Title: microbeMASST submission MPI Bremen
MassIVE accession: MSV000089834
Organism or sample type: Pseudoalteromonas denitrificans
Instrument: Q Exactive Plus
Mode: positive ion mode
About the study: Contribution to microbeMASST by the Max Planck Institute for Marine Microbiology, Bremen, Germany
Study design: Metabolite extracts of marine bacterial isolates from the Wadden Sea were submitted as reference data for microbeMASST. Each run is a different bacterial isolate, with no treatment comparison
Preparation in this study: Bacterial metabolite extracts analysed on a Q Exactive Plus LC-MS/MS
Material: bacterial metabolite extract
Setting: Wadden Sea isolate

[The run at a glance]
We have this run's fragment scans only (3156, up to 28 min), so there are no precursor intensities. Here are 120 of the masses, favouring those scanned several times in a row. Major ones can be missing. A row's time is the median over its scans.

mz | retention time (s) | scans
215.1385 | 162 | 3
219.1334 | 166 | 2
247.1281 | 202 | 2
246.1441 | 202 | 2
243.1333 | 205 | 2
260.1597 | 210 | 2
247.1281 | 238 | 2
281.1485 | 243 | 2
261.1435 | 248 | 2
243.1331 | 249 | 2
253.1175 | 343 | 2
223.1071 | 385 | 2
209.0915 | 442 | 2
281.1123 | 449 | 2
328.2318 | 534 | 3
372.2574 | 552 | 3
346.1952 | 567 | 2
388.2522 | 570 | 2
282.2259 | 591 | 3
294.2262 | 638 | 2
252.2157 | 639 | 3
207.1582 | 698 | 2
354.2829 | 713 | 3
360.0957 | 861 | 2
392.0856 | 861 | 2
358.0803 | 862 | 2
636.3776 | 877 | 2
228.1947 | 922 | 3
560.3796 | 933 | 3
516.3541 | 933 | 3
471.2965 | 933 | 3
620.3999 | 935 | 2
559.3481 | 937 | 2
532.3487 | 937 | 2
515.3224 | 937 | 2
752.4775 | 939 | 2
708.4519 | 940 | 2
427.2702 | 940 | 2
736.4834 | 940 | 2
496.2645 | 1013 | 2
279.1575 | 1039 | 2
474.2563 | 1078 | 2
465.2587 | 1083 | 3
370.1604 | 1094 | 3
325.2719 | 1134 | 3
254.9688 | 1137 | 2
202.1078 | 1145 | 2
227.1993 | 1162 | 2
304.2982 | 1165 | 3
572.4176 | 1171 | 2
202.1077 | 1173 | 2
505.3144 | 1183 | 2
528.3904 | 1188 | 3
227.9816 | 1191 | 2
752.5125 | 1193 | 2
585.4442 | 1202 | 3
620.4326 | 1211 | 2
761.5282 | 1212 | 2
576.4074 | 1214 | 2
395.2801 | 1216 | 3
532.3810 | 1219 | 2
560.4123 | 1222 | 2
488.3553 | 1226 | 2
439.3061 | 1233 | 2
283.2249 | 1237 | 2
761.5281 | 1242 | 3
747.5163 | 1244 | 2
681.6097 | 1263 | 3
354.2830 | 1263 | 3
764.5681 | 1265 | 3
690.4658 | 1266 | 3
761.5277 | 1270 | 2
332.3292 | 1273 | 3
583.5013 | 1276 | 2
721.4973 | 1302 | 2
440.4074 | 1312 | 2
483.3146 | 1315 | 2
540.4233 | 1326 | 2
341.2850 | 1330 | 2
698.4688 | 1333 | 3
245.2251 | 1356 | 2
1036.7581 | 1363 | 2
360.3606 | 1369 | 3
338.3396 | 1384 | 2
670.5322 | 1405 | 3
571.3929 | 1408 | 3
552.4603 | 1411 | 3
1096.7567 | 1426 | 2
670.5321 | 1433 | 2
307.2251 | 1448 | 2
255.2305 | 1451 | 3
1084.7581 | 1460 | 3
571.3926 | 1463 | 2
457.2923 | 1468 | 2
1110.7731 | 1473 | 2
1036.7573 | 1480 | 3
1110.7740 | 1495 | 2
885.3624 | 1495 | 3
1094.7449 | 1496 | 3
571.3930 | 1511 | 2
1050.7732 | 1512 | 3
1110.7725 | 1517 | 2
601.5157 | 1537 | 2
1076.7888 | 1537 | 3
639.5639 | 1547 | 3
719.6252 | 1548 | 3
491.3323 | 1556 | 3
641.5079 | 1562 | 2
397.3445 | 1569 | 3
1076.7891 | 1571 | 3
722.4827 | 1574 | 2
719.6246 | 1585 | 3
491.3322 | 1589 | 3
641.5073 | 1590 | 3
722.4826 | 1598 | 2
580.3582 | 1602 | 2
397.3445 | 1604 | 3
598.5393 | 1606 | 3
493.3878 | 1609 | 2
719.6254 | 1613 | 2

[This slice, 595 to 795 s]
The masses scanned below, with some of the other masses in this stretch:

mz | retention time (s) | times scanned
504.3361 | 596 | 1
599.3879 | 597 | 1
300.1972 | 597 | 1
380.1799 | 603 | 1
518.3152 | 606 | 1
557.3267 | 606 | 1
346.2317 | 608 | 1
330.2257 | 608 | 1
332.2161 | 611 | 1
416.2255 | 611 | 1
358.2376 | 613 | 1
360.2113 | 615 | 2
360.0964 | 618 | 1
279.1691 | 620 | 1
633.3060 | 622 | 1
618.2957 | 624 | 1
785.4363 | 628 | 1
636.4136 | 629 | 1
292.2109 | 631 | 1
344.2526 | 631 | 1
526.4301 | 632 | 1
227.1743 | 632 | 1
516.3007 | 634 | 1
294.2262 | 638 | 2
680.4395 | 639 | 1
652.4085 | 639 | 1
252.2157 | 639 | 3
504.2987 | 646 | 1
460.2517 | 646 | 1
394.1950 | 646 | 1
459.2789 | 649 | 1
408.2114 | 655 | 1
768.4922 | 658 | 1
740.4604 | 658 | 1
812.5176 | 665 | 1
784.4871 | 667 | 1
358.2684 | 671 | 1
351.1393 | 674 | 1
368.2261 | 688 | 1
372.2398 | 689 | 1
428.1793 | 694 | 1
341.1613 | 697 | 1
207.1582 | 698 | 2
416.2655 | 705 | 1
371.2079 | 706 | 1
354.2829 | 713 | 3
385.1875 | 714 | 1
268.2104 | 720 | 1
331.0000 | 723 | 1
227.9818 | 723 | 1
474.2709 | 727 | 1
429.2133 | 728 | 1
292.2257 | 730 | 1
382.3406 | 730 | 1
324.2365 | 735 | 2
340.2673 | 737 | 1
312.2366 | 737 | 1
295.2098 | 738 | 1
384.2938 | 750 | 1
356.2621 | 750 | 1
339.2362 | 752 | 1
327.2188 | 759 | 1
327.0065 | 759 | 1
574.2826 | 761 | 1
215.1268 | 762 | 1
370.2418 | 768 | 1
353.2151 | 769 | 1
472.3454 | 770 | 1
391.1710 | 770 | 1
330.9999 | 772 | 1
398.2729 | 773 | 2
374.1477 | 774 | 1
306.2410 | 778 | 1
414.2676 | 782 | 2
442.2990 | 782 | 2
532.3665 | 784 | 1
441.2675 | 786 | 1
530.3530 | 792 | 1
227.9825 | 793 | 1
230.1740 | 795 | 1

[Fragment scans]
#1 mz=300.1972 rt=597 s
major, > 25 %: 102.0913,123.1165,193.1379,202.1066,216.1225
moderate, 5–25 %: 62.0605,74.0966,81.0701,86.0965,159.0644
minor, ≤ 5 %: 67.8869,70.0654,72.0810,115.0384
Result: Low-mass fragments fit 123.1165 C9H15+, 102.0913 C5H12NO+, 86.0965 C5H12N+, 81.0701 C6H9+, 74.0966 C4H12N+, 62.0605 C2H8NO+. Commonly read as 86.0965 (leucine or isoleucine immonium), though other structures fit. No confident formula. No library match.

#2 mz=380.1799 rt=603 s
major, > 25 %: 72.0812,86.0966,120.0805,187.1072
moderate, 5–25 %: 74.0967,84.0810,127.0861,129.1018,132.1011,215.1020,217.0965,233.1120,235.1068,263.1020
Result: Tentatively Asp-Val-Phe, CC(C)C(NC(=O)C(N)CC(=O)O)C(=O)NC(Cc1ccccc1)C(=O)O or a related isomer (C18H25N3O6, [M+H]+). Class: Polypeptides.
Peak assignments: 72.0812: C4H10N+; 74.0967: C4H12N+; 84.0810: C5H10N+; 86.0966: C5H12N+; 120.0805: C8H10N+; 127.0861: C6H11N2O+; 129.1018: C6H13N2O+; 132.1011: C6H14NO2+; 187.1072: C8H15N2O3+ (C10H11NO3 lost); 215.1020: C9H15N2O4+ (C9H11NO2 lost); 217.0965: C12H13N2O2+ (C6H13NO4 lost); 233.1120: C9H17N2O5+ (C9H9NO lost); 235.1068: C12H15N2O3+ (C6H11NO3 lost); 263.1020: C13H15N2O4+ (C5H11NO2 lost)

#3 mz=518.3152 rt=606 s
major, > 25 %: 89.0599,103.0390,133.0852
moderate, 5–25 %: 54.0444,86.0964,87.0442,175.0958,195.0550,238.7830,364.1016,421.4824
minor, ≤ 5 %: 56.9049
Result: C22H48NO12+; most likely C22H44O12 as [M+NH4]+. No structure assigned. Class: Carboxylic acids and derivatives.
Peak assignments: 87.0442: C4H7O2+; 89.0599: C4H9O2+; 103.0390: C4H7O3+; 133.0852: C6H13O3+; 175.0958: C8H15O4+
Chance of each structure for C22H44O12 [M+NH4]+: CCOC(=O)COCCOCCOCCOCCOCCOCCOCCOCCOCCO (in silico) (20%); COC(=O)CCOCCOCCOCCOCCOCCOCCOCCOCCOCCO (3%); something else (77%)

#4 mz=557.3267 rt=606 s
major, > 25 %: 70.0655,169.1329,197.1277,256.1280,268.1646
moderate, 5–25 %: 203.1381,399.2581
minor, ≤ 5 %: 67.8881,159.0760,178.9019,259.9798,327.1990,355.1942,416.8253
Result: Best ion formula, uncertain: C25H45N6O8+.
Peak assignments: 70.0655: C4H8N+; 169.1329: C9H17N2O+; 197.1277: C10H17N2O2+; 203.1381: C9H19N2O3+; 256.1280: C11H18N3O4+; 268.1646: C13H22N3O3+; 327.1990: C10H27N6O6+; 399.2581: C19H35N4O5+ (C6H10N2O3 lost)

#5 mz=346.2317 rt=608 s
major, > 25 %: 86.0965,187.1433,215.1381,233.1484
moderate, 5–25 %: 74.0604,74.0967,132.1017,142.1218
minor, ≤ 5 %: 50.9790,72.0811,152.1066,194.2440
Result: C16H32N3O5+; most likely C16H31N3O5 as [M+H]+. No structure assigned. Class: Polypeptides.
Peak assignments: 72.0811: C4H10N+; 74.0604: C3H8NO+; 74.0967: C4H12N+; 86.0965: C5H12N+; 132.1017: C6H14NO2+; 142.1218: C8H16NO+; 187.1433: C9H19N2O2+ (C7H13NO3 lost); 215.1381: C10H19N2O3+ (C6H13NO2 lost); 233.1484: C10H21N2O4+ (C6H11NO lost)
Chance of each structure for C16H31N3O5 [M+H]+: Thr-Ile-Ile, CCC(C)C(NC(=O)C(NC(=O)C(N)C(C)O)C(C)CC)C(=O)O (13%); Thr-Ile-Leu, CCC(C)C(NC(=O)C(N)C(C)O)C(=O)NC(CC(C)C)C(=O)O (7%); Thr-Leu-Ile, CCC(C)C(NC(=O)C(CC(C)C)NC(=O)C(N)C(C)O)C(=O)O (5%); something else (75%)

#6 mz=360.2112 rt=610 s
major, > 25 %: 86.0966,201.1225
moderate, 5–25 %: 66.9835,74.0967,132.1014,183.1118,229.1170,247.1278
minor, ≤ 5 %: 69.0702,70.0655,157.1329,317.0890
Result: C16H30N3O6+; most likely C16H29N3O6 as [M+H]+. No structure assigned.
Peak assignments: 74.0967: C4H12N+; 86.0966: C5H12N+; 132.1014: C6H14NO2+; 183.1118: C9H15N2O2+ (C7H15NO4 lost); 201.1225: C9H17N2O3+ (C7H13NO3 lost); 229.1170: C10H17N2O4+ (C6H13NO2 lost); 247.1278: C10H19N2O5+ (C6H11NO lost)
Chance of each structure for C16H29N3O6 [M+H]+: Ile-Asp-Ile, CCC(C)C(N)C(=O)NC(CC(=O)O)C(=O)NC(C(=O)O)C(C)CC (13%); Leu-Asp-Ile, CCC(C)C(NC(=O)C(CC(=O)O)NC(=O)C(N)CC(C)C)C(=O)O (8%); Ile-Asp-Leu, CCC(C)C(N)C(=O)NC(CC(=O)O)C(=O)NC(CC(C)C)C(=O)O (6%); Leu-Asp-Leu, CC(C)CC(N)C(=O)NC(CC(=O)O)C(=O)NC(CC(C)C)C(=O)O (6%); something else (67%)

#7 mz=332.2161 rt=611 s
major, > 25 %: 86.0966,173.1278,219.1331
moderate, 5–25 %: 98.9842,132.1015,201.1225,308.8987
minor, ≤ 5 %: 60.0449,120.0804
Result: C15H30N3O5+; most likely C15H29N3O5 as [M+H]+. No structure assigned.
Peak assignments: 86.0966: C5H12N+; 132.1015: C6H14NO2+; 173.1278: C8H17N2O2+ (C7H13NO3 lost); 201.1225: C9H17N2O3+ (C6H13NO2 lost); 219.1331: C9H19N2O4+ (C6H11NO lost)
Chance of each structure for C15H29N3O5 [M+H]+: Ile-Ser-Ile, CCC(C)C(N)C(=O)NC(CO)C(=O)NC(C(=O)O)C(C)CC (11%); Leu-Ser-Leu, CC(C)CC(N)C(=O)NC(CO)C(=O)NC(CC(C)C)C(=O)O (6%); Ile-Ser-Leu, CCC(C)C(N)C(=O)NC(CO)C(=O)NC(CC(C)C)C(=O)O (4%); Leu-Ser-Ile, CCC(C)C(NC(=O)C(CO)NC(=O)C(N)CC(C)C)C(=O)O (4%); something else (75%)

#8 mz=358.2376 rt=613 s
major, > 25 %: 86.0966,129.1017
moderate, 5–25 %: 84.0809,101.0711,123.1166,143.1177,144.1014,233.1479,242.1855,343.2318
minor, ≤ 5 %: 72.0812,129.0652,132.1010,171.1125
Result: Low-mass fragments fit 143.1177 C7H15N2O+, 123.1166 C9H15+, 101.0711 C4H9N2O+, 86.0966 C5H12N+, 84.0809 C5H10N+. Commonly read as 86.0966 (leucine or isoleucine immonium), 84.0809 (lysine or pipecolate immonium), though other structures fit. No confident formula. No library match.

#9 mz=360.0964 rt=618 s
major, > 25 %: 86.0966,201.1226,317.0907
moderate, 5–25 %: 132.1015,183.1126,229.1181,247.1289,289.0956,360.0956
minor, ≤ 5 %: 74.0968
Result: Low-mass fragments fit 86.0966 C5H12N+. Commonly read as 86.0966 (leucine or isoleucine immonium), though other structures fit. No confident formula. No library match.

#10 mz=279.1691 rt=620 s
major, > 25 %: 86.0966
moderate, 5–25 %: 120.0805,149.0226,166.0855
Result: Tentatively H-Leu-Phe-OH, CC(C)CC(N)C(=O)NC(Cc1ccccc1)C(=O)O or a related isomer (C15H22N2O3, [M+H]+). Class: Carboxylic acids and derivatives.
Peak assignments: 86.0966: C5H12N+ (C10H11NO3 lost); 120.0805: C8H10N+ (C7H13NO3 lost); 149.0226: C8H5O3+ (C7H18N2 lost); 166.0855: C9H12NO2+ (C6H11NO lost)

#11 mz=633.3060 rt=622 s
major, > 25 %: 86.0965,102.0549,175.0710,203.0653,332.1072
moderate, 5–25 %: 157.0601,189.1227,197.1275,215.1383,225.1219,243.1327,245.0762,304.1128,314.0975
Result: Low-mass fragments fit 157.0601 C6H9N2O3+, 102.0549 C4H8NO2+, 86.0965 C5H12N+. Commonly read as 86.0965 (leucine or isoleucine immonium), though other structures fit. No confident formula. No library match.

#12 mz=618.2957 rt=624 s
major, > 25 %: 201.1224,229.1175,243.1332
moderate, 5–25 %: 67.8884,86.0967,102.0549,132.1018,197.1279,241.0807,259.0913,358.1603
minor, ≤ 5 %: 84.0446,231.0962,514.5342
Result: Best ion formula, uncertain: C26H44N5O12+.
Peak assignments: 84.0446: C4H6NO+; 86.0967: C5H12N+; 102.0549: C4H8NO2+; 132.1018: C6H14NO2+; 197.1279: C10H17N2O2+; 201.1224: C9H17N2O3+; 229.1175: C10H17N2O4+; 241.0807: C10H13N2O5+; 243.1332: C11H19N2O4+; 259.0913: C10H15N2O6+; 358.1603: C15H24N3O7+

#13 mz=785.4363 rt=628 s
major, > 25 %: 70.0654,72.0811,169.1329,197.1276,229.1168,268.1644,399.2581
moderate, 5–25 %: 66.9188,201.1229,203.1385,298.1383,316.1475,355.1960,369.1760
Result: Low-mass fragments fit 72.0811 C4H10N+, 70.0654 C4H8N+. Commonly read as 70.0654 (proline immonium), though other structures fit. No confident formula. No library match.

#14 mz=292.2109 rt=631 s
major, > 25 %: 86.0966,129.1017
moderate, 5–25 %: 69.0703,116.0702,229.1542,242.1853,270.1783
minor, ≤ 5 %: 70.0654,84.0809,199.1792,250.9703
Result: Low-mass fragments fit 116.0702 C5H10NO2+, 86.0966 C5H12N+, 69.0703 C5H9+. Commonly read as 86.0966 (leucine or isoleucine immonium), though other structures fit. No confident formula. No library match.

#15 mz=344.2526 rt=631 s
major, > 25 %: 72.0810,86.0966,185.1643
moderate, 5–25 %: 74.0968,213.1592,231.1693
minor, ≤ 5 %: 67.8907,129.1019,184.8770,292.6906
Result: C17H34N3O4+; most likely C17H33N3O4 as [M+H]+. No structure assigned. Class: Polypeptides.
Peak assignments: 72.0810: C4H10N+; 74.0968: C4H12N+; 86.0966: C5H12N+; 129.1019: C6H13N2O+; 185.1643: C10H21N2O+ (C7H13NO3 lost); 213.1592: C11H21N2O2+ (C6H13NO2 lost); 231.1693: C11H23N2O3+ (C6H11NO lost)
Chance of each structure for C17H33N3O4 [M+H]+: Val-Ile-Ile, CCC(C)C(NC(=O)C(NC(=O)C(N)C(C)C)C(C)CC)C(=O)O (6%); Val-Ile-Leu, CCC(C)C(NC(=O)C(N)C(C)C)C(=O)NC(CC(C)C)C(=O)O (4%); Val-Leu-Ile, CCC(C)C(NC(=O)C(CC(C)C)NC(=O)C(N)C(C)C)C(=O)O (3%); something else (87%)

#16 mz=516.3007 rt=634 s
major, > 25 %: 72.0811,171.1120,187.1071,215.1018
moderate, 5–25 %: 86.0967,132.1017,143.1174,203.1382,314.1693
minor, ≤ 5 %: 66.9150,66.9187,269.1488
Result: Low-mass fragments fit 132.1017 C6H14NO2+, 86.0967 C5H12N+, 72.0811 C4H10N+. No confident formula. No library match.

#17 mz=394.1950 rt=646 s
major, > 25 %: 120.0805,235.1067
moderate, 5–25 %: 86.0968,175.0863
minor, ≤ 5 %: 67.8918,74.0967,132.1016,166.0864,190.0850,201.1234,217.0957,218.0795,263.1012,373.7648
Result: C19H28N3O6+; most likely C19H27N3O6 as [M+H]+. No structure assigned. Class: Polypeptides.
Peak assignments: 86.0968: C5H12N+; 120.0805: C8H10N+; 132.1016: C6H14NO2+; 175.0863: C10H11N2O+; 235.1067: C12H15N2O3+ (C7H13NO3 lost)

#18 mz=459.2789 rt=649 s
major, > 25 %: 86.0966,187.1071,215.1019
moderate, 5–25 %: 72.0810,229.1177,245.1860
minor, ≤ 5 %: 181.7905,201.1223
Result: Tentatively CCC(C)C(N)C(=O)NC(CC(C)C)C(=O)NC(CC(=O)O)C(=O)NC(C(=O)O)C(C)C or a related isomer (C21H38N4O7, [M+H]+). Class: Polypeptides.
Peak assignments: 72.0810: C4H10N+; 86.0966: C5H12N+; 187.1071: C8H15N2O3+; 215.1019: C9H15N2O4+; 229.1177: C10H17N2O4+; 245.1860: C12H25N2O3+

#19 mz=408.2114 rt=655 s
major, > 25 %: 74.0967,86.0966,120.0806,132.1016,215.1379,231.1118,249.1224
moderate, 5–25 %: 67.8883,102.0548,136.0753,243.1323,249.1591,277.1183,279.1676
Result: C20H30N3O6+; most likely C20H29N3O6 as [M+H]+. No structure assigned. Class: Polypeptides.
Peak assignments: 74.0967: C4H12N+; 86.0966: C5H12N+; 102.0548: C4H8NO2+; 120.0806: C8H10N+; 132.1016: C6H14NO2+; 136.0753: C8H10NO+; 215.1379: C10H19N2O3+ (C10H11NO3 lost); 231.1118: C13H15N2O2+ (C7H15NO4 lost); 249.1224: C13H17N2O3+ (C7H13NO3 lost); 249.1591: C14H21N2O2+ (C6H9NO4 lost); 277.1183: C14H17N2O4+ (C6H13NO2 lost)
Chance of each structure for C20H29N3O6 [M+H]+: Glu-Phe-Ile, CCC(C)C(NC(=O)C(Cc1ccccc1)NC(=O)C(N)CCC(=O)O)C(=O)O (10%); Glu-Ile-Phe, CCC(C)C(NC(=O)C(N)CCC(=O)O)C(=O)NC(Cc1ccccc1)C(=O)O (7%); something else (83%)

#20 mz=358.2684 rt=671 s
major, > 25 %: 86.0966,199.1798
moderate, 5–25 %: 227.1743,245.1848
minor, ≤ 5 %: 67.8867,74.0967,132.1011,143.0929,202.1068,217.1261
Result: C18H36N3O4+; most likely C18H35N3O4 as [M+H]+. No structure assigned.
Peak assignments: 86.0966: C5H12N+; 199.1798: C11H23N2O+ (C7H13NO3 lost); 227.1743: C12H23N2O2+ (C6H13NO2 lost); 245.1848: C12H25N2O3+ (C6H11NO lost)
Chance of each structure for C18H35N3O4 [M+H]+: Leu-leu-leu, CC(C)CC(N)C(=O)NC(CC(C)C)C(=O)NC(CC(C)C)C(=O)O (15%); Ile-Ile-Ile, CCC(C)C(N)C(=O)NC(C(=O)NC(C(=O)O)C(C)CC)C(C)CC (4%); something else (81%)

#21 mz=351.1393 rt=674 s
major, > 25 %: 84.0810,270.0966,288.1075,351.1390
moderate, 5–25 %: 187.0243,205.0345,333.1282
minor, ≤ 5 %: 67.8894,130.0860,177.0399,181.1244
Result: Low-mass fragments fit 84.0810 C5H10N+. Commonly read as 84.0810 (lysine or pipecolate immonium), though other structures fit. No confident formula. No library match.

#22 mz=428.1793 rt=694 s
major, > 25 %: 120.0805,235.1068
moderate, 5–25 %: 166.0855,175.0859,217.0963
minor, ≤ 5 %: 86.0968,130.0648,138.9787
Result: [M+H]+ of C22H25N3O6; probably Asp-Phe-Phe, NC(CC(=O)O)C(=O)NC(Cc1ccccc1)C(=O)NC(Cc1ccccc1)C(=O)O or a near isomer. Class: Polypeptides.
Peak assignments: 120.0805: C8H10N+; 166.0855: C9H12NO2+; 175.0859: C10H11N2O+; 217.0963: C12H13N2O2+; 235.1068: C12H15N2O3+ (C10H11NO3 lost)

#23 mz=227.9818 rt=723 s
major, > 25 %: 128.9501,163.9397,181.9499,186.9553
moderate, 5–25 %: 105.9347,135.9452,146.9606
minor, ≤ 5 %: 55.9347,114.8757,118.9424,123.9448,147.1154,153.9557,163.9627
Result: Reads as inorganic or metal-containing ion.

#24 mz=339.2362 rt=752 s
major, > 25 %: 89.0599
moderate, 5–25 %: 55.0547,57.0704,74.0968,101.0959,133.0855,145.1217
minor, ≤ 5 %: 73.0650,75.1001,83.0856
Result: [M+H]+ of C16H34O7, probably CCCCOCCOCCOCCOCCOCCOCCO. Class: Organooxygen compounds.
Peak assignments: 55.0547: C4H7+; 57.0704: C4H9+; 89.0599: C4H9O2+; 101.0959: C6H13O+; 133.0855: C6H13O3+; 145.1217: C8H17O2+ (C8H18O5 lost)
Chance of each structure for C16H34O7 [M+H]+: CCCCOCCOCCOCCOCCOCCOCCO (71%); something else (29%)

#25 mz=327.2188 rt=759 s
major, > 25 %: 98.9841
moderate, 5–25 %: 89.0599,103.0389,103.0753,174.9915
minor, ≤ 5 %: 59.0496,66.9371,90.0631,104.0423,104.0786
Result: The ion is C14H32NO7+. What was isolated is the M+1 isotope of that ion.

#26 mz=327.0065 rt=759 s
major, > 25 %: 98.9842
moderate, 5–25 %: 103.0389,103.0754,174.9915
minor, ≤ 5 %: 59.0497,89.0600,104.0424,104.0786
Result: Best ion formula, uncertain: C9H19Cl3O4P+. This spectrum alone may not be enough to confirm it.

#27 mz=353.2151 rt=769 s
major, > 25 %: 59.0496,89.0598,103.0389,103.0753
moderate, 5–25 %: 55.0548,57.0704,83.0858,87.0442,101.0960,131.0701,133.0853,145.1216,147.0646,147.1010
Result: [M+H]+ of C16H32O8; best candidate, uncertain: CCCCOCCOCCOCCOCCOCCOCC(=O)O.
Peak assignments: 55.0548: C4H7+; 57.0704: C4H9+; 59.0496: C3H7O+; 83.0858: C6H11+; 87.0442: C4H7O2+; 89.0598: C4H9O2+; 101.0960: C6H13O+; 103.0389: C4H7O3+; 103.0753: C5H11O2+; 131.0701: C6H11O3+; 133.0853: C6H13O3+; 145.1216: C8H17O2+; 147.0646: C6H11O4+; 147.1010: C7H15O3+
Chance of each structure for C16H32O8 [M+H]+: CCCCOCCOCCOCCOCCOCCOCC(=O)O (53%); something else (47%)

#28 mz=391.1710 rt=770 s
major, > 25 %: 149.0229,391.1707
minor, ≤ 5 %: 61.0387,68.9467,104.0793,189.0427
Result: Elutes with scan 27, and the two masses fit one molecule, C16H32O8, as [M+H]+ there and [M+K]+ here. From this scan alone: Best ion formula, uncertain: C19H28NaO7+. This scan alone may not settle the call.
Peak assignments: 149.0229: C8H5O3+; 391.1707: C19H28NaO7+ precursor

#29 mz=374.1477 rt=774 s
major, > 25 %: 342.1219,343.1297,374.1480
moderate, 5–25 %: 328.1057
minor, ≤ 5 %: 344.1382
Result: C22H20N3O3+; most likely C22H19N3O3 as [M+H]+. No structure assigned.
Peak assignments: 342.1219: C21H16N3O2+ (CH4O lost); 343.1297: C21H17N3O2+•; 374.1480: C22H20N3O3+ precursor

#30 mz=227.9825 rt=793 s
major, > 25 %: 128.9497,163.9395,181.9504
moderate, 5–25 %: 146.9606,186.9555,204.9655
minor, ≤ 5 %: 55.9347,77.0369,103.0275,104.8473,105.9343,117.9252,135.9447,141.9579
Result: Reads as inorganic or metal-containing ion.

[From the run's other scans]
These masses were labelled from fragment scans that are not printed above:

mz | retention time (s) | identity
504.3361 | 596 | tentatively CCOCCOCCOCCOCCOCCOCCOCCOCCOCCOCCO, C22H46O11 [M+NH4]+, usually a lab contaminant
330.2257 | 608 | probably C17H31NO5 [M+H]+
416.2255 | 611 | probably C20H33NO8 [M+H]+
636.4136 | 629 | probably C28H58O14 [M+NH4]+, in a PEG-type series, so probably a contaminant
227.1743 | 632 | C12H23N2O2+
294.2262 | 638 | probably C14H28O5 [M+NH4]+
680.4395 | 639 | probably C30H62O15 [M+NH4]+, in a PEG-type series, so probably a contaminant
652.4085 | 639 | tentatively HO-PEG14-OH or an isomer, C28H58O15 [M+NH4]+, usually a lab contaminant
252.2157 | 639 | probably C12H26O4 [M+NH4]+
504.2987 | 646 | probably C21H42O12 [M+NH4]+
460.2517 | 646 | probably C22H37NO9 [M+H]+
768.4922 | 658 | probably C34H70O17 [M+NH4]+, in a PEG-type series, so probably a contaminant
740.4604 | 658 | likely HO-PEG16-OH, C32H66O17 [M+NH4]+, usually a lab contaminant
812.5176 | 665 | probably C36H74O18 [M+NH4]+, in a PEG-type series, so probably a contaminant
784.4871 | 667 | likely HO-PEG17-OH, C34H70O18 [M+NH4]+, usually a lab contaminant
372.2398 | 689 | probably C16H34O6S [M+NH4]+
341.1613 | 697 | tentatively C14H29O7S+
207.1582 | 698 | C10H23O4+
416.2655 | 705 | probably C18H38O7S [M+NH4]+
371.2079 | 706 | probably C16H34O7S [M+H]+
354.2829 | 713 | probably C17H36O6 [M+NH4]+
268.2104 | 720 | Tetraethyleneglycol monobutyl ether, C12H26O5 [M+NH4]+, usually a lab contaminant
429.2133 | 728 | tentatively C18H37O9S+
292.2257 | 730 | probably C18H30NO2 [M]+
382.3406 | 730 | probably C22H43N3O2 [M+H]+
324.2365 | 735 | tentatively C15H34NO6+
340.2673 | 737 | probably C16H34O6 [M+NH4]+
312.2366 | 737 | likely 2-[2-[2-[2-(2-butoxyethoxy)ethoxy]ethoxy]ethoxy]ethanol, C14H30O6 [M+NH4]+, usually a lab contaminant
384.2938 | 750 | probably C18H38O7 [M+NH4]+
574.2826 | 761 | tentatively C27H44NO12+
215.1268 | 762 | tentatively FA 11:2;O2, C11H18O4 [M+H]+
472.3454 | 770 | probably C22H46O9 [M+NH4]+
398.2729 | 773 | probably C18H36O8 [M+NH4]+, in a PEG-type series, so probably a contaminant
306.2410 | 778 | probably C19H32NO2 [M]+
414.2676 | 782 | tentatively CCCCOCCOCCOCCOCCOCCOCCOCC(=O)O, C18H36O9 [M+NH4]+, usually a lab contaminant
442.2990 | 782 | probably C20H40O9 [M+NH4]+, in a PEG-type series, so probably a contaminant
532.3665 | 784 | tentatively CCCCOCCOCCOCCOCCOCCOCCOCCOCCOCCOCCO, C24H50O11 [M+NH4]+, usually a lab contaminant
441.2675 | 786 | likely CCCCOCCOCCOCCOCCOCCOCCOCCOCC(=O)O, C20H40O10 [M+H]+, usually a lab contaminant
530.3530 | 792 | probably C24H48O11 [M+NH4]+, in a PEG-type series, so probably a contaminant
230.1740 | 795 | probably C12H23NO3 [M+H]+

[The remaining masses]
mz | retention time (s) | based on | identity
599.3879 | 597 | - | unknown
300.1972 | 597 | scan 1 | unknown
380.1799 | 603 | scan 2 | tentatively Asp-Val-Phe or an isomer, C18H25N3O6 [M+H]+
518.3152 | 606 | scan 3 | probably C22H44O12 [M+NH4]+
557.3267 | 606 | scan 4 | tentatively C25H45N6O8+
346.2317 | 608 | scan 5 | probably C16H31N3O5 [M+H]+
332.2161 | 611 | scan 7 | probably C15H29N3O5 [M+H]+
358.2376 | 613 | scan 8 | unknown
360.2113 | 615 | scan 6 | probably C16H29N3O6 [M+H]+
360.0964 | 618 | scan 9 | unknown
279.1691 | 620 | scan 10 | tentatively H-Leu-Phe-OH or an isomer, C15H22N2O3 [M+H]+
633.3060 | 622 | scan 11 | unknown
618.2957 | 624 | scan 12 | tentatively C26H44N5O12+
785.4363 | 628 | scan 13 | unknown
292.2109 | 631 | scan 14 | unknown
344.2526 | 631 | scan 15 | probably C17H33N3O4 [M+H]+
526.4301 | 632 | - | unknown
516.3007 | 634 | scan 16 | unknown
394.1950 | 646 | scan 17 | probably C19H27N3O6 [M+H]+
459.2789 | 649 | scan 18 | tentatively CCC(C)C(N)C(=O)NC(CC(C)C)C(=O)NC(CC(=O)O)C(=O)NC(C(=O)O)C(C)C or an isomer, C21H38N4O7 [M+H]+
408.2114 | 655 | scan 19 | probably C20H29N3O6 [M+H]+
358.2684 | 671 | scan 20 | probably C18H35N3O4 [M+H]+
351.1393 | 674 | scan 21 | unknown
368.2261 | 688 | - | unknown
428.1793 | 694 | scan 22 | likely Asp-Phe-Phe or an isomer, C22H25N3O6 [M+H]+
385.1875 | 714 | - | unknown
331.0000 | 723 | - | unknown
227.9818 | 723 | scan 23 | probably an inorganic or metal-containing ion
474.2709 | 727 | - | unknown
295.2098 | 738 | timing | probably [M+H]+ of the molecule that gives 312.2366 (C14H30O6), usually a lab contaminant
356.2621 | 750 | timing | probably [M+NH4]+ of the molecule that gives 339.2362 (likely CCCCOCCOCCOCCOCCOCCOCCO), usually a lab contaminant
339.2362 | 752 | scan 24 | likely CCCCOCCOCCOCCOCCOCCOCCO, C16H34O7 [M+H]+, usually a lab contaminant
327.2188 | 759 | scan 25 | perhaps an isotope peak of C14H32NO7+
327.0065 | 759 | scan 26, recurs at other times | tentatively C9H19Cl3O4P+ (perhaps background, or a peak's tail)
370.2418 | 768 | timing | probably [M+NH4]+ of the molecule that gives 353.2151 (tentatively CCCCOCCOCCOCCOCCOCCOCC(=O)O), usually a lab contaminant
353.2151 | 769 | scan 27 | tentatively CCCCOCCOCCOCCOCCOCCOCC(=O)O, C16H32O8 [M+H]+, usually a lab contaminant
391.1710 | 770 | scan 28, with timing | tentatively C19H28NaO7+, though it may just be [M+K]+ of the molecule that gives 353.2151 (tentatively CCCCOCCOCCOCCOCCOCCOCC(=O)O), usually a lab contaminant
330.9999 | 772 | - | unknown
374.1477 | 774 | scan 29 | probably C22H19N3O3 [M+H]+
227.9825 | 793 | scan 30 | probably an inorganic or metal-containing ion

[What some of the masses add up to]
- At 737 s, 2 masses probably come from one molecule, likely 2-[2-[2-[2-(2-butoxyethoxy)ethoxy]ethoxy]ethoxy]ethanol (C14H30O6), usually a lab contaminant: 312.2366 [M+NH4]+ and 295.2098 [M+H]+.
- At 752 s, 2 masses probably come from one molecule, likely CCCCOCCOCCOCCOCCOCCOCCO (C16H34O7), usually a lab contaminant: 339.2362 [M+H]+ and 356.2621 [M+NH4]+.
- At 769 s, 2 masses probably come from one molecule, tentatively CCCCOCCOCCOCCOCCOCCOCC(=O)O (C16H32O8), usually a lab contaminant: 353.2151 [M+H]+ and 370.2418 [M+NH4]+.